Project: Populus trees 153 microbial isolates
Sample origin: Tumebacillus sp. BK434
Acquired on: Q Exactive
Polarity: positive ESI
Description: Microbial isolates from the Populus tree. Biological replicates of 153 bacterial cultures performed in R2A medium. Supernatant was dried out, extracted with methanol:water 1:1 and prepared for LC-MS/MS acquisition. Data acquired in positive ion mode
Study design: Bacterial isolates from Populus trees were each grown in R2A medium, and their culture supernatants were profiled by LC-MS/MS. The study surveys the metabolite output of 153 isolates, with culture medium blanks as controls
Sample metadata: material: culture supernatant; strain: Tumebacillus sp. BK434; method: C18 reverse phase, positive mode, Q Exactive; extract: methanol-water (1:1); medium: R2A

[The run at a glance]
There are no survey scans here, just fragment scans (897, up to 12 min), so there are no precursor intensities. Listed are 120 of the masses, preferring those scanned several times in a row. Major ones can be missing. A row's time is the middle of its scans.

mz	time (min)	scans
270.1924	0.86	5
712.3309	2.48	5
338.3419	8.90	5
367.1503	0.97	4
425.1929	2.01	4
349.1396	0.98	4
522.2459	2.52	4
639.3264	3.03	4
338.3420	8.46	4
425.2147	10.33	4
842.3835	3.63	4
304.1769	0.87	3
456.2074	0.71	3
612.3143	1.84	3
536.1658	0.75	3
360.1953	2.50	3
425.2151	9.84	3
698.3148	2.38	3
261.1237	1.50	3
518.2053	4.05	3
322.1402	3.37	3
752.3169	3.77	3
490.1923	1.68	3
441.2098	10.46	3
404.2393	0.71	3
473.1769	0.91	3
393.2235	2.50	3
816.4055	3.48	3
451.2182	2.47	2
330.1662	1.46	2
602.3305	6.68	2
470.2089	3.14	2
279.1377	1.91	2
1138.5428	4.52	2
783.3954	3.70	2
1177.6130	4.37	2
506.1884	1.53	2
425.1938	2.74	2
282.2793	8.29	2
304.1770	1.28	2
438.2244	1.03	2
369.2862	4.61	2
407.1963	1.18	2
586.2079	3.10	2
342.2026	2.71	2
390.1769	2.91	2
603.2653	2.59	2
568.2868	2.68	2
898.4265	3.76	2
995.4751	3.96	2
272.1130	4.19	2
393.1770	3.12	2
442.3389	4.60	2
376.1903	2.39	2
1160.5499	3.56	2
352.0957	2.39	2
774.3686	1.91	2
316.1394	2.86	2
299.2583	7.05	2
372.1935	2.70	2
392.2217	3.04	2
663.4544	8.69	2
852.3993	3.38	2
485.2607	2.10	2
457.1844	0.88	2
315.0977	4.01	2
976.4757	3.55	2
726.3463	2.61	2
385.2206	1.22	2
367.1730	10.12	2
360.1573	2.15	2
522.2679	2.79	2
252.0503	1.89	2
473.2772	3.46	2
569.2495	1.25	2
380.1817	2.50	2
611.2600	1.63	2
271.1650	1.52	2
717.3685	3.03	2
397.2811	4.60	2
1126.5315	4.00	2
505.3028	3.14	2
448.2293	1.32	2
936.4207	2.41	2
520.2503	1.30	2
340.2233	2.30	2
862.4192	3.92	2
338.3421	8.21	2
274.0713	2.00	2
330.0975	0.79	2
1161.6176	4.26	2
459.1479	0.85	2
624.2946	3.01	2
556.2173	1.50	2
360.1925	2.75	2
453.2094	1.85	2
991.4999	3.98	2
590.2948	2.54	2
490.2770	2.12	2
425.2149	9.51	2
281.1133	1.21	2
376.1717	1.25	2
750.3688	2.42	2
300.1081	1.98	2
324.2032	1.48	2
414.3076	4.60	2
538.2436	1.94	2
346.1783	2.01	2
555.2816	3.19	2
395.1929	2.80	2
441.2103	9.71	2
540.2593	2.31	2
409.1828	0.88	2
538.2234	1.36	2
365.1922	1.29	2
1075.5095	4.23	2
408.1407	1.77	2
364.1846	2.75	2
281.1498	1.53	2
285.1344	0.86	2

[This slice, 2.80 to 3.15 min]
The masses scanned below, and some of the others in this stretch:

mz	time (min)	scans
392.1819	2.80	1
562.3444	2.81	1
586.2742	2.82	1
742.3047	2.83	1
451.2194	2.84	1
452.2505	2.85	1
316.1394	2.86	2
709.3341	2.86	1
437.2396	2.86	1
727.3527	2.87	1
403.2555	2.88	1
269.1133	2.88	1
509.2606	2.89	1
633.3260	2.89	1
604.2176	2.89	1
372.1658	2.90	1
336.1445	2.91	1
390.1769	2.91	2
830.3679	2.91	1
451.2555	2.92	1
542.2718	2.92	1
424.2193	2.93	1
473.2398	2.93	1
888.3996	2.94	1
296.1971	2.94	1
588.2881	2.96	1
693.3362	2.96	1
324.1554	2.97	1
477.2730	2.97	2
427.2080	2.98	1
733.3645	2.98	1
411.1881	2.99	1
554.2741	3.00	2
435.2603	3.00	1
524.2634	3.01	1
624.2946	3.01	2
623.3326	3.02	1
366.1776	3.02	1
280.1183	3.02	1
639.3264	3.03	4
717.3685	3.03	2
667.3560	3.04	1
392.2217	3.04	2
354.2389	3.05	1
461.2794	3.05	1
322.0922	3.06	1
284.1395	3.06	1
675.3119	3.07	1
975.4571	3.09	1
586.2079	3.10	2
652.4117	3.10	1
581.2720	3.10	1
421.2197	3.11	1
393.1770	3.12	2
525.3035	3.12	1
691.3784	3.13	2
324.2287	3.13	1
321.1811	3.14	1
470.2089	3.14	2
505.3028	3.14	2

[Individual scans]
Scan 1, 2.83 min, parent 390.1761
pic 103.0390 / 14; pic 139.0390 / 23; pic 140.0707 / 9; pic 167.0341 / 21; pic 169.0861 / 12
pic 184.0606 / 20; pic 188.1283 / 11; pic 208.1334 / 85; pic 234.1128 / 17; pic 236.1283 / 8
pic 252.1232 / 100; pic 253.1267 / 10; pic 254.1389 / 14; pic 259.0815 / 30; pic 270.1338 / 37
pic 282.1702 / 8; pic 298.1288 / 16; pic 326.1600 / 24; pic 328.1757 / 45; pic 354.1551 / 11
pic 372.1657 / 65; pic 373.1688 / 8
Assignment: Ion formula C17H28NO9+; adduct and structure open. (p = 0.99). Likely class: Carboxylic acids and derivatives.
Peak assignments: 372.1657 C17H26NO8+ (H2O lost) | 354.1551 C17H24NO7+ (2 H2O lost) | 328.1757 C16H26NO6+ (CH2O3 lost) | 326.1600 C16H24NO6+ (CH2O2 + H2O lost) | 298.1288 C14H20NO6+ (C3H8O3 lost) | 282.1702 C15H24NO4+ | 270.1338 C13H20NO5+ | 259.0815 C11H15O7+ | 254.1389 C13H20NO4+ | 252.1232 C13H18NO4+ | 236.1283 C13H18NO3+ | 208.1334 C12H18NO2+ | 188.1283 C9H18NO3+ | 184.0606 C8H10NO4+ | 169.0861 C9H13O3+ | 167.0341 C8H7O4+ | 140.0707 C7H10NO2+ | 139.0390 C7H7O3+ | 103.0390 C4H7O3+

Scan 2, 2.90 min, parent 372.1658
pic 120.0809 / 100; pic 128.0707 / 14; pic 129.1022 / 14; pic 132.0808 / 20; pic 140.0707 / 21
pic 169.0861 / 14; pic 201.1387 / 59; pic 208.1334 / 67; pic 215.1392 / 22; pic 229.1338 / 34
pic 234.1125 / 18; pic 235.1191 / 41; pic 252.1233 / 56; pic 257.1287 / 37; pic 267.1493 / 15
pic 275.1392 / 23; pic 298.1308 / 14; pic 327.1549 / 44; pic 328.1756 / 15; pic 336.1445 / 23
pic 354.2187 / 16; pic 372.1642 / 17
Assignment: Likely formula C17H25NO8 ([M+H]+, ion C17H26NO8+). A better scan would help confirm this. (p = 0.88).
Peak assignments: 372.1642 C17H26NO8+ (precursor) | 336.1445 C17H22NO6+ (2 H2O lost) | 328.1756 C16H26NO6+ (CO2 lost) | 252.1233 C13H18NO4+ | 234.1125 C13H16NO3+ | 208.1334 C12H18NO2+ | 169.0861 C9H13O3+ | 140.0707 C7H10NO2+ | 132.0808 C9H10N+ | 128.0707 C6H10NO2+ | 120.0809 C8H10N+

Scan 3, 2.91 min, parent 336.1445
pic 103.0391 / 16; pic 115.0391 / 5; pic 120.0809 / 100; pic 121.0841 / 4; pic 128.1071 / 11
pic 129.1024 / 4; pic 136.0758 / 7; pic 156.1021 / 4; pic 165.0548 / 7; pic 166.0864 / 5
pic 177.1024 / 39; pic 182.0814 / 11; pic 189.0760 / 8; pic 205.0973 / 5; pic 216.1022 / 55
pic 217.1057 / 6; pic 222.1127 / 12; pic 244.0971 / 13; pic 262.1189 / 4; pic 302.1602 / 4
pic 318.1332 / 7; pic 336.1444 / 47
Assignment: Elutes with scan 2, and together they fit one molecule, C17H25NO8, as [M+H]+ there and [M+H-2H2O]+ here. So this ion is probably C17H22NO6+.
Peak assignments: 336.1444 C17H22NO6+ (precursor) | 318.1332 C17H20NO5+ (H2O lost) | 244.0971 C14H14NO3+ (C3H8O3 lost) | 222.1127 C12H16NO3+ | 216.1022 C13H14NO2+ | 189.0760 C8H13O5+ | 182.0814 C9H12NO3+ | 166.0864 C9H12NO2+ | 165.0548 C9H9O3+ | 156.1021 C8H14NO2+ | 136.0758 C8H10NO+ | 128.1071 C7H14NO+ | 120.0809 C8H10N+ | 115.0391 C5H7O3+ | 103.0391 C4H7O3+

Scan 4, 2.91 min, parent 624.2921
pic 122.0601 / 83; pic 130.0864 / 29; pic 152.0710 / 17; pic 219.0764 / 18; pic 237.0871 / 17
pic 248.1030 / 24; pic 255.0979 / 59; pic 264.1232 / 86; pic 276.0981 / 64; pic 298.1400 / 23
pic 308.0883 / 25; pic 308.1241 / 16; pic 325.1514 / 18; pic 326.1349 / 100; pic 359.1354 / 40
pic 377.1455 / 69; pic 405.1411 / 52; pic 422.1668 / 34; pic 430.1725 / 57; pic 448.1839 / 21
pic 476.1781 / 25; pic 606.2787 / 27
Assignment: Small ions: 152.0710 C8H10NO2+, 130.0864 C6H12NO2+, 122.0601 C7H8NO+.

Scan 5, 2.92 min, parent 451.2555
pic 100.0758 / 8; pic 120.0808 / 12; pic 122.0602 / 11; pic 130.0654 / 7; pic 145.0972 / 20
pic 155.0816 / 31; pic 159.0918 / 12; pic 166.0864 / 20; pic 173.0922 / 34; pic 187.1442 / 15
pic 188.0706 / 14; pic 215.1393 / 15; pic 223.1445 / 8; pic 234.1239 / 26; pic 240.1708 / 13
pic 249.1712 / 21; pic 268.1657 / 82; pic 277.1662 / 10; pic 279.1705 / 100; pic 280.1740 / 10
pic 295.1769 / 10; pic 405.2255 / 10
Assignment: Ion formula probably C22H35N4O6+. (p = 0.90).
Peak assignments: 295.1769 C14H23N4O3+ | 279.1705 C15H23N2O3+ | 277.1662 C14H21N4O2+ | 268.1657 C13H22N3O3+ | 249.1712 C13H21N4O+ | 240.1708 C12H22N3O2+ | 234.1239 C12H16N3O2+ | 223.1445 C12H19N2O2+ | 215.1393 C10H19N2O3+ | 188.0706 C11H10NO2+ | 187.1442 C9H19N2O2+ | 173.0922 C7H13N2O3+ | 166.0864 C9H12NO2+ | 159.0918 C10H11N2+ | 155.0816 C7H11N2O2+ | 145.0972 C6H13N2O2+ | 130.0654 C9H8N+ | 122.0602 C7H8NO+ | 120.0808 C8H10N+ | 100.0758 C5H10NO+
Structure candidates for C22H34N4O6 [M+H]+, most likely first: CC(C)CC(NC(=O)C(NC(=O)C(C)N)C(C)O)C(=O)NC(Cc1ccccc1)C(=O)O (in silico), p=0.05 | CCC(C)C(NC(=O)C(NC(=O)C(C)N)C(C)O)C(=O)NC(Cc1ccccc1)C(=O)O (in silico), p=0.05 | not listed, p=0.90

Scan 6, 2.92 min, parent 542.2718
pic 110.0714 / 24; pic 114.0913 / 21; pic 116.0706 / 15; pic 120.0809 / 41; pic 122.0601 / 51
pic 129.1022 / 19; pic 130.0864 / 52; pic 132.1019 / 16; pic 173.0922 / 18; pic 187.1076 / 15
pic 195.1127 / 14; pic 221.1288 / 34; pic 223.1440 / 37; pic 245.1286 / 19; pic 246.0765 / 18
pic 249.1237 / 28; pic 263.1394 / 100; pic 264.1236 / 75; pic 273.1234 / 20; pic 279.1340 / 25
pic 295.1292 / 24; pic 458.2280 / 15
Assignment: Ion formula probably C25H40N3O10+. The call may need more than this one scan. (p = 0.56).
Peak assignments: 458.2280 C24H32N3O6+ | 295.1292 C14H19N2O5+ | 279.1340 C14H19N2O4+ | 273.1234 C15H17N2O3+ | 264.1236 C14H18NO4+ | 263.1394 C14H19N2O3+ | 249.1237 C13H17N2O3+ | 246.0765 C13H12NO4+ | 245.1286 C14H17N2O2+ | 223.1440 C12H19N2O2+ | 221.1288 C12H17N2O2+ | 195.1127 C10H15N2O2+ | 187.1076 C8H15N2O3+ | 173.0922 C7H13N2O3+ | 132.1019 C6H14NO2+ | 130.0864 C6H12NO2+ | 129.1022 C6H13N2O+ | 122.0601 C7H8NO+ | 120.0809 C8H10N+ | 116.0706 C5H10NO2+ | 114.0913 C6H12NO+ | 110.0714 C5H8N3+
Structure candidates for C25H39N3O10 [M+H]+, most likely first: CC(C)CC(NC(=O)C(NCC(=O)C(O)C(O)C(O)CO)C(C)O)C(=O)NC(Cc1ccccc1)C(=O)O (in silico), p=0.10 | not listed, p=0.90

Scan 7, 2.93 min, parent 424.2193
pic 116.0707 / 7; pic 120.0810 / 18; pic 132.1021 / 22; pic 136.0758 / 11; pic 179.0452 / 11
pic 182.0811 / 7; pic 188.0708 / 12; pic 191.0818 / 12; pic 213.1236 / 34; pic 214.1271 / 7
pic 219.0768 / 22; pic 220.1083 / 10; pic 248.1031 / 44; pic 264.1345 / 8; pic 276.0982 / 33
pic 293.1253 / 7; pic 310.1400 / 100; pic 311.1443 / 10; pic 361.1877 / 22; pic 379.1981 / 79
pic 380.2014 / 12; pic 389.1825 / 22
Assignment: Precursor loses H2O + NH3 to 389.1825, CH3NO to 379.1981. Small ions: 136.0758 C8H10NO+, 132.1021 C6H14NO2+, 120.0810 C8H10N+, 116.0707 C5H10NO2+.

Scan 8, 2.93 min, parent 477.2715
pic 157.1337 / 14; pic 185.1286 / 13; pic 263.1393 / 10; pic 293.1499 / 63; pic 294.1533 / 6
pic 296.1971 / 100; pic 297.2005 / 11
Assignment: Likely formula C24H36N4O6 ([M+H]+, ion C24H37N4O6+). (p = 0.86). Likely class: Polypeptides. A better scan would help confirm this.
Peak assignments: 296.1971 C15H26N3O3+ | 293.1499 C15H21N2O4+ | 263.1393 C14H19N2O3+ | 185.1286 C9H17N2O2+ | 157.1337 C8H17N2O+

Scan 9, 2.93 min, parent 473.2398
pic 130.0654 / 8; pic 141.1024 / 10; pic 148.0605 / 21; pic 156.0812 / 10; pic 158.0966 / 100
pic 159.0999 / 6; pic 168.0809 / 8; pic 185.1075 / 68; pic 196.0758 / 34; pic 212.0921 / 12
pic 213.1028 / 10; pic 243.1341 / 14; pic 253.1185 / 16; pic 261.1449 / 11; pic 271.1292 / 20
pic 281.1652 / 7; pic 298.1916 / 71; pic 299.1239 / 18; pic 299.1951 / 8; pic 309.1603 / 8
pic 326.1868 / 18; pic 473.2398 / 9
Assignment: Likely formula C24H32N4O6 ([M+H]+, ion C24H33N4O6+). (p = 0.98).
Peak assignments: 473.2398 C24H33N4O6+ (precursor) | 326.1868 C19H24N3O2+ | 309.1603 C19H21N2O2+ | 299.1239 C13H19N2O6+ | 298.1916 C18H24N3O+ | 281.1652 C18H21N2O+ | 271.1292 C12H19N2O5+ | 261.1449 C11H21N2O5+ | 253.1185 C12H17N2O4+ | 243.1341 C11H19N2O4+ | 213.1028 C13H13N2O+ | 212.0921 C10H14NO4+ | 196.0758 C13H10NO+ | 185.1075 C12H13N2+ | 168.0809 C12H10N+ | 158.0966 C11H12N+ | 156.0812 C11H10N+ | 148.0605 C5H10NO4+ | 141.1024 C7H13N2O+ | 130.0654 C9H8N+

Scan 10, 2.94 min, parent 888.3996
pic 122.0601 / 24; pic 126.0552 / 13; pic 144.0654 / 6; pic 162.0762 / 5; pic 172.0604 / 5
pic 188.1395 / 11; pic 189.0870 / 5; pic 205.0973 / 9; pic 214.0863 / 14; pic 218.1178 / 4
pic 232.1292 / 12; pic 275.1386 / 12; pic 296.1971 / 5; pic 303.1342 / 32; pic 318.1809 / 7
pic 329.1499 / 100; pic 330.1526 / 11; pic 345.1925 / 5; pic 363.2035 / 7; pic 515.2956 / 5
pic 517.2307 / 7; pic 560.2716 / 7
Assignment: Small ions: 162.0762 C6H12NO4+, 144.0654 C6H10NO3+, 126.0552 C6H8NO2+, 122.0601 C7H8NO+.

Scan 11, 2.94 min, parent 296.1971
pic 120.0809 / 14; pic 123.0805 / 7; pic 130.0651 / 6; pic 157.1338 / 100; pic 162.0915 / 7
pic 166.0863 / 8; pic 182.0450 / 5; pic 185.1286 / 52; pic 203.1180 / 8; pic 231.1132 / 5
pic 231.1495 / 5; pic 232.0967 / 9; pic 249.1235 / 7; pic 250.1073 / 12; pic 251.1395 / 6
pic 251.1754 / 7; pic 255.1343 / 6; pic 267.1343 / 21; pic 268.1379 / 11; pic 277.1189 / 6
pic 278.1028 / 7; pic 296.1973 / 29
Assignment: Ion formula probably C15H26N3O3+. (p = 0.57).
Peak assignments: 296.1973 C15H26N3O3+ (precursor) | 251.1754 C14H23N2O2+ (CH3NO lost) | 251.1395 C13H19N2O3+ (C2H7N lost) | 231.1495 C14H19N2O+ | 203.1180 C12H15N2O+ | 185.1286 C9H17N2O2+ | 166.0863 C9H12NO2+ | 162.0915 C10H12NO+ | 157.1338 C8H17N2O+ | 130.0651 C9H8N+ | 123.0805 C8H11O+ | 120.0809 C8H10N+

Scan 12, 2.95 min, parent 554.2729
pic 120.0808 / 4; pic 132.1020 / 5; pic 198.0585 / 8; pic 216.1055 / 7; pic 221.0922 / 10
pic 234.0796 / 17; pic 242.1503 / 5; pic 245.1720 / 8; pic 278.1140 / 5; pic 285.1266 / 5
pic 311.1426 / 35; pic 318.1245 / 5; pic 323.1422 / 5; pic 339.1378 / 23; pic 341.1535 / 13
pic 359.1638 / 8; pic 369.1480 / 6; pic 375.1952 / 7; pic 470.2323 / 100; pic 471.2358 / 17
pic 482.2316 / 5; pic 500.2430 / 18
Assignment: Precursor loses 3 H2O to 500.2430. Small ions: 132.1020 C6H14NO2+.

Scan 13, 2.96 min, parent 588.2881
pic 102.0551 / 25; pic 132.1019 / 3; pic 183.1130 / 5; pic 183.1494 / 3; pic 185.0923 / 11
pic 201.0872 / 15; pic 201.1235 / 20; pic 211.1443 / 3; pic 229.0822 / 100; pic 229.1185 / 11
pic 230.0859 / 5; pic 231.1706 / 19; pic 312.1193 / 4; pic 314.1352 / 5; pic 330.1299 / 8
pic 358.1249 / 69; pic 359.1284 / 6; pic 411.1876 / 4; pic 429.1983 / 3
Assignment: Small ions: 102.0551 C4H8NO2+.

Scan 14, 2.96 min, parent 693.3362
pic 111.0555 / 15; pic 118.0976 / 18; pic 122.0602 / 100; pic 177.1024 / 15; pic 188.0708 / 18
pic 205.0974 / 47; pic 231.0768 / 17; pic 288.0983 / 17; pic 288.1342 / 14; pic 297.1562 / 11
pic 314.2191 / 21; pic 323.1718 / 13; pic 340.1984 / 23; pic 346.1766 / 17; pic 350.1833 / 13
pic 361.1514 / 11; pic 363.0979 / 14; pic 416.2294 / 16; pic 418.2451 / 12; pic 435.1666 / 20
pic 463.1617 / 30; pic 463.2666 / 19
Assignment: Small ions: 122.0602 C7H8NO+, 118.0976 C4H12N3O+, 111.0555 C5H7N2O+.

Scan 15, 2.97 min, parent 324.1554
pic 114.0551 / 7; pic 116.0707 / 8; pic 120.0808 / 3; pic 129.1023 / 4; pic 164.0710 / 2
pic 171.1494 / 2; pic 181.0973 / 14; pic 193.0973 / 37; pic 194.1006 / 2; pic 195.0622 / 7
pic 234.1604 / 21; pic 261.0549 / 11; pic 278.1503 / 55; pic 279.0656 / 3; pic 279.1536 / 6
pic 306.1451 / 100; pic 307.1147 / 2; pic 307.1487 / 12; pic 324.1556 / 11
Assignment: Likely formula C15H21N3O5 ([M+H]+, ion C15H22N3O5+). (p = 0.86).
Peak assignments: 324.1556 C15H22N3O5+ (precursor) | 306.1451 C15H20N3O4+ (H2O lost) | 278.1503 C14H20N3O3+ (CH2O2 lost) | 234.1604 C13H20N3O+ (C2H2O4 lost) | 193.0973 C10H13N2O2+ | 181.0973 C9H13N2O2+ | 129.1023 C6H13N2O+ | 116.0707 C5H10NO2+ | 114.0551 C5H8NO2+

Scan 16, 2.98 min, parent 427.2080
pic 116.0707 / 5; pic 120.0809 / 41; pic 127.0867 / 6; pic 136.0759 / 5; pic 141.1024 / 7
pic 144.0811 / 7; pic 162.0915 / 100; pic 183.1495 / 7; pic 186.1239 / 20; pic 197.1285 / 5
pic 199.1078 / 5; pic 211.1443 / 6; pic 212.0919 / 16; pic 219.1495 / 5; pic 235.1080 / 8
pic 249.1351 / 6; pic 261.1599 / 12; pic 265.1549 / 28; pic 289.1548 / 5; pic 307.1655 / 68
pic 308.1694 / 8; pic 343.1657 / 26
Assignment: Likely formula C20H30N2O8 ([M+H]+, ion C20H31N2O8+). (p = 0.95).
Peak assignments: 343.1657 C19H23N2O4+ | 307.1655 C16H23N2O4+ | 289.1548 C16H21N2O3+ | 265.1549 C14H21N2O3+ | 261.1599 C15H21N2O2+ | 235.1080 C12H15N2O3+ | 219.1495 C13H19N2O+ | 212.0919 C10H14NO4+ | 211.1443 C11H19N2O2+ | 199.1078 C9H15N2O3+ | 197.1285 C10H17N2O2+ | 183.1495 C10H19N2O+ | 162.0915 C10H12NO+ | 144.0811 C10H10N+ | 141.1024 C7H13N2O+ | 136.0759 C8H10NO+ | 127.0867 C6H11N2O+ | 120.0809 C8H10N+ | 116.0707 C5H10NO2+

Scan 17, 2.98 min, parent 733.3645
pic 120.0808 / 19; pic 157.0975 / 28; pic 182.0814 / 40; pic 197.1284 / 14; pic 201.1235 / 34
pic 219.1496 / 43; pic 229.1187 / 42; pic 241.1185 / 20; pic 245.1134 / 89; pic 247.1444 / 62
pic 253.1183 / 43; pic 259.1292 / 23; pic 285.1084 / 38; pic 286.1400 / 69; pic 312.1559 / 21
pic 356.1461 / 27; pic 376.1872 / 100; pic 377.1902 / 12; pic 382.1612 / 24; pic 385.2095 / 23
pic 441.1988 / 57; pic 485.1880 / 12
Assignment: Small ions: 157.0975 C7H13N2O2+, 120.0808 C8H10N+.

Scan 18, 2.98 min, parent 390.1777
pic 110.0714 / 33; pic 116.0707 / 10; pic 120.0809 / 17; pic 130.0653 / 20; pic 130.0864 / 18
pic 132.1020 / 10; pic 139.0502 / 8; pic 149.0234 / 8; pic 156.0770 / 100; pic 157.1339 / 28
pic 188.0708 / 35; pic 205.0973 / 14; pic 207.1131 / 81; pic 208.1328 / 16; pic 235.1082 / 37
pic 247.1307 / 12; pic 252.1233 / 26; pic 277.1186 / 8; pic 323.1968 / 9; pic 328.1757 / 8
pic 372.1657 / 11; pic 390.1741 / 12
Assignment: [M+H]+ of C18H23N5O5; a weak lead is NC(CO)C(=O)NC(Cc1ccccc1)C(=O)NC(Cc1cnc[nH]1)C(=O)O or something close to it. (p = 0.52).
Peak assignments: 390.1741 C18H24N5O5+ (precursor) | 372.1657 C18H22N5O4+ (H2O lost) | 277.1186 C14H17N2O4+ | 252.1233 C13H18NO4+ | 235.1082 C12H15N2O3+ | 208.1328 C12H18NO2+ | 207.1131 C11H15N2O2+ | 205.0973 C11H13N2O2+ | 188.0708 C11H10NO2+ | 157.1339 C8H17N2O+ | 156.0770 C6H10N3O2+ | 149.0234 C8H5O3+ | 139.0502 C6H7N2O2+ | 132.1020 C6H14NO2+ | 130.0864 C6H12NO2+ | 130.0653 C9H8N+ | 120.0809 C8H10N+ | 116.0707 C5H10NO2+ | 110.0714 C5H8N3+
Structure candidates for C18H23N5O5 [M+H]+, most likely first: NC(CO)C(=O)NC(Cc1ccccc1)C(=O)NC(Cc1cnc[nH]1)C(=O)O, p=0.33 | CC(N)C(=O)NC(Cc1ccc(O)cc1)C(=O)NC(Cc1cnc[nH]1)C(=O)O, p=0.03 | not listed, p=0.64

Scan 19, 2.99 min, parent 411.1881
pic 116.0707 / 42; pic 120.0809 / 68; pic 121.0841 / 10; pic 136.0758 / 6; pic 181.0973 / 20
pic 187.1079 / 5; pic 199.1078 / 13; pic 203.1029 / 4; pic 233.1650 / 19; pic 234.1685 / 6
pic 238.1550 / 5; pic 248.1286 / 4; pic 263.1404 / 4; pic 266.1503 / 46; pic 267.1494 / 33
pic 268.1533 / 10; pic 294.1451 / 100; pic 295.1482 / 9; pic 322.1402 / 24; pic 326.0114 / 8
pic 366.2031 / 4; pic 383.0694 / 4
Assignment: Ion formula probably C18H27N4O7+. (p = 0.56).
Peak assignments: 322.1402 C15H20N3O5+ (C3H7NO2 lost) | 294.1451 C14H20N3O4+ | 267.1494 C17H19N2O+ | 266.1503 C13H20N3O3+ | 248.1286 C14H18NO3+ | 238.1550 C12H20N3O2+ | 233.1650 C14H21N2O+ | 203.1029 C8H15N2O4+ | 199.1078 C9H15N2O3+ | 187.1079 C8H15N2O3+ | 181.0973 C9H13N2O2+ | 136.0758 C8H10NO+ | 120.0809 C8H10N+ | 116.0707 C5H10NO2+

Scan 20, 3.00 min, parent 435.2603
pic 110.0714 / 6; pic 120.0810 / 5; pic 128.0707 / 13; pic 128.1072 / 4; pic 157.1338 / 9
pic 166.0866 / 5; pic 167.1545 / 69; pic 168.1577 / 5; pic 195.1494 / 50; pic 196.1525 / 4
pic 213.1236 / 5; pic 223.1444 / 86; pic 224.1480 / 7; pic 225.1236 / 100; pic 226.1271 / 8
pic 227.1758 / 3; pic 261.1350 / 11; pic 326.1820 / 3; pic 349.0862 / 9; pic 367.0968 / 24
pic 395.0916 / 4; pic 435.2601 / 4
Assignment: Likely formula C22H34N4O5 ([M+H]+, ion C22H35N4O5+). (p = 0.81).
Peak assignments: 435.2601 C22H35N4O5+ (precursor) | 261.1350 C13H17N4O2+ | 225.1236 C11H17N2O3+ | 223.1444 C12H19N2O2+ | 213.1236 C10H17N2O3+ | 195.1494 C11H19N2O+ | 167.1545 C10H19N2+ | 166.0866 C9H12NO2+ | 157.1338 C8H17N2O+ | 128.0707 C6H10NO2+ | 120.0810 C8H10N+ | 110.0714 C5H8N3+

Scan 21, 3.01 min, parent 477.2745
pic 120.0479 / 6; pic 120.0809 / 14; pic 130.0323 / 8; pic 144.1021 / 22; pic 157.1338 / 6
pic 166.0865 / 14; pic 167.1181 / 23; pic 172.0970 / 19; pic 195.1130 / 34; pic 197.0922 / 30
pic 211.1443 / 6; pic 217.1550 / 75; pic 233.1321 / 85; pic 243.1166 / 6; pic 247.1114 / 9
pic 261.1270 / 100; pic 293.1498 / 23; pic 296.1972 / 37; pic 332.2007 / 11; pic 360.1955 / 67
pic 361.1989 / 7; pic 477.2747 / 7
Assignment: Small ions: 172.0970 C8H14NO3+, 167.1181 C9H15N2O+, 157.1338 C8H17N2O+, 144.1021 C7H14NO2+, 120.0809 C8H10N+. Tentative formulas, best first: C29H37N2O4+ 0.47.

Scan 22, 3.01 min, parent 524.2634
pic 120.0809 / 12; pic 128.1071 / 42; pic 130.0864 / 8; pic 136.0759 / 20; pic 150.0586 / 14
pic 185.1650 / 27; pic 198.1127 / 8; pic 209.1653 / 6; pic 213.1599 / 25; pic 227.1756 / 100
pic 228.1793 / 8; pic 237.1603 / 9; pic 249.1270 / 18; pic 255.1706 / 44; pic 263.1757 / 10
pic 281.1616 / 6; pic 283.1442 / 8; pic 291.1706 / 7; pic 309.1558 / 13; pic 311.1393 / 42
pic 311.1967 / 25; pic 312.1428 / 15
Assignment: Small ions: 136.0759 C8H10NO+, 130.0864 C6H12NO2+, 128.1071 C7H14NO+, 120.0809 C8H10N+.

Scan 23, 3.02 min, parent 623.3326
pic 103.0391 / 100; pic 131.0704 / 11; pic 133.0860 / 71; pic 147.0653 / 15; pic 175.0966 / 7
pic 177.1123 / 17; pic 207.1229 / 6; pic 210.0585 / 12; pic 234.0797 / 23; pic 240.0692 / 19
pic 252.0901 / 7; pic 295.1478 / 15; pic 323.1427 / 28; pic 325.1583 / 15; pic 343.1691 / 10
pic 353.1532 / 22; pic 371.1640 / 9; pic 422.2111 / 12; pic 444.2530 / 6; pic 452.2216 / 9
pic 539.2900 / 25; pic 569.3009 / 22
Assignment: Precursor loses 3 H2O to 569.3009. Small ions: 147.0653 C6H11O4+, 133.0860 C6H13O3+, 131.0704 C6H11O3+, 103.0391 C4H7O3+.

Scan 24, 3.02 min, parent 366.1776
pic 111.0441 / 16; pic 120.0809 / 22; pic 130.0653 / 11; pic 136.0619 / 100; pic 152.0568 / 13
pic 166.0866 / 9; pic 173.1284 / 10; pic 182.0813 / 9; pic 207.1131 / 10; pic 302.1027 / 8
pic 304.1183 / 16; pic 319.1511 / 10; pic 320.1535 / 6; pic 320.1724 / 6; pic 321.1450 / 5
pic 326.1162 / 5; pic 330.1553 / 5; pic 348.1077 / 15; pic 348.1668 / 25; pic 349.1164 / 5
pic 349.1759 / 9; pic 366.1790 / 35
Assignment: Ion formula probably C16H24N5O5+. (p = 0.84).
Peak assignments: 366.1790 C16H24N5O5+ (precursor) | 348.1668 C16H22N5O4+ (H2O lost) | 330.1553 C16H20N5O3+ (2 H2O lost) | 320.1724 C15H22N5O3+ (CH2O2 lost) | 207.1131 C11H15N2O2+ | 182.0813 C9H12NO3+ | 173.1284 C8H17N2O2+ | 166.0866 C9H12NO2+ | 152.0568 C5H6N5O+ | 136.0619 C5H6N5+ | 130.0653 C9H8N+ | 120.0809 C8H10N+ | 111.0441 C6H7O2+

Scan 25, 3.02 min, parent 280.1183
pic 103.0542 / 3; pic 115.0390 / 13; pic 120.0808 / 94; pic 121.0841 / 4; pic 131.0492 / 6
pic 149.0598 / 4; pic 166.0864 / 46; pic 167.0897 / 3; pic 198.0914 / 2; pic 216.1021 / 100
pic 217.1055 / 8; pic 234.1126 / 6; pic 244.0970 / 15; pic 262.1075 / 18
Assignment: Ion formula C14H18NO5+; adduct and structure open. (p = 1.00). Likely class: Carboxylic acids and derivatives.
Peak assignments: 262.1075 C14H16NO4+ (H2O lost) | 244.0970 C14H14NO3+ (2 H2O lost) | 234.1126 C13H16NO3+ (CH2O2 lost) | 216.1021 C13H14NO2+ (CH2O2 + H2O lost) | 166.0864 C9H12NO2+ | 131.0492 C9H7O+ | 120.0808 C8H10N+ | 115.0390 C5H7O3+

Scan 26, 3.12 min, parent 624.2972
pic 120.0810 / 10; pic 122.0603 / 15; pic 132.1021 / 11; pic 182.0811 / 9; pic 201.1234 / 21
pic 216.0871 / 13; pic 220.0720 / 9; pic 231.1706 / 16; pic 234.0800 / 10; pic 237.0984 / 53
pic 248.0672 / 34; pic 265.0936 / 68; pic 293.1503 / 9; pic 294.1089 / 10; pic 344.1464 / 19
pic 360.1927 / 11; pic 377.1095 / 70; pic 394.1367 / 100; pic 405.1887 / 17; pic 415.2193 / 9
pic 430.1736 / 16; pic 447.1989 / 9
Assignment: Small ions: 132.1021 C6H14NO2+, 122.0603 C7H8NO+, 120.0810 C8H10N+.

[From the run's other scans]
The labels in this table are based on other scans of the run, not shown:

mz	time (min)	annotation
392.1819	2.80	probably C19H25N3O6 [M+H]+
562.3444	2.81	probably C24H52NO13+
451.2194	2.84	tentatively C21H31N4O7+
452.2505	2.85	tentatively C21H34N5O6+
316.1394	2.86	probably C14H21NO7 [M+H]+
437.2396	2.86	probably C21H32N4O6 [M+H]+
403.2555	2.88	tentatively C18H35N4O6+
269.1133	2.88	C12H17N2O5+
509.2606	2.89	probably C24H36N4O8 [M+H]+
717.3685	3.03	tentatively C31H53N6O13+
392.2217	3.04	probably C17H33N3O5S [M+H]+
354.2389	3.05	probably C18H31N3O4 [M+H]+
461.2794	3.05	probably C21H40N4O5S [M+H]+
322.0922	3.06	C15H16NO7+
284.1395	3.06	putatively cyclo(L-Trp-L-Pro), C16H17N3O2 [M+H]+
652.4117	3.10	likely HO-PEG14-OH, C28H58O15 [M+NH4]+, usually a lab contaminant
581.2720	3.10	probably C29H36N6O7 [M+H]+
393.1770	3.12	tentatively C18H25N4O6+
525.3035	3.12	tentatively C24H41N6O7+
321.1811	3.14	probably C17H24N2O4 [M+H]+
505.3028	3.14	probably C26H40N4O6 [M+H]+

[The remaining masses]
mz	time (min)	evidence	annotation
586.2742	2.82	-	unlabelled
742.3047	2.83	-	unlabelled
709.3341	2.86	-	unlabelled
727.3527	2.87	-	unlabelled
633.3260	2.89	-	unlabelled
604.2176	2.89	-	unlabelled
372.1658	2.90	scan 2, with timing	probably C17H25NO8 [M+H]+, though it may just be [M+H-H2O]+ of the molecule that gives 390.1769 (C18H23N5O5)
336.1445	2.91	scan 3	C17H22NO6+
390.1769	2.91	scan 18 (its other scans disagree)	tentatively NC(CO)C(=O)NC(Cc1ccccc1)C(=O)NC(Cc1cnc[nH]1)C(=O)O or an isomer, C18H23N5O5 [M+H]+
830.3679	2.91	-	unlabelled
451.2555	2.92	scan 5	tentatively C22H35N4O6+
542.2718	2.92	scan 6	tentatively C25H40N3O10+
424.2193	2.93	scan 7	unlabelled
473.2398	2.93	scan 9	probably C24H32N4O6 [M+H]+
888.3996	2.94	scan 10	unlabelled
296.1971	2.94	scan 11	tentatively C15H26N3O3+
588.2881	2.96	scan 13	unlabelled
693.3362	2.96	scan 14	unlabelled
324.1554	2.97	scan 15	probably C15H21N3O5 [M+H]+
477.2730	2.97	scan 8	probably C24H36N4O6 [M+H]+
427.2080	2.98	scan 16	probably C20H30N2O8 [M+H]+
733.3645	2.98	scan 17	unlabelled
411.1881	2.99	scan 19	tentatively C18H27N4O7+
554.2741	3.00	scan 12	unlabelled
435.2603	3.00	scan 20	probably C22H34N4O5 [M+H]+
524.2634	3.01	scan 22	unlabelled
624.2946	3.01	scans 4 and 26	unlabelled
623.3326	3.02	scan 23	unlabelled
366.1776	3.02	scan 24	tentatively C16H24N5O5+
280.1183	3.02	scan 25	C14H18NO5+
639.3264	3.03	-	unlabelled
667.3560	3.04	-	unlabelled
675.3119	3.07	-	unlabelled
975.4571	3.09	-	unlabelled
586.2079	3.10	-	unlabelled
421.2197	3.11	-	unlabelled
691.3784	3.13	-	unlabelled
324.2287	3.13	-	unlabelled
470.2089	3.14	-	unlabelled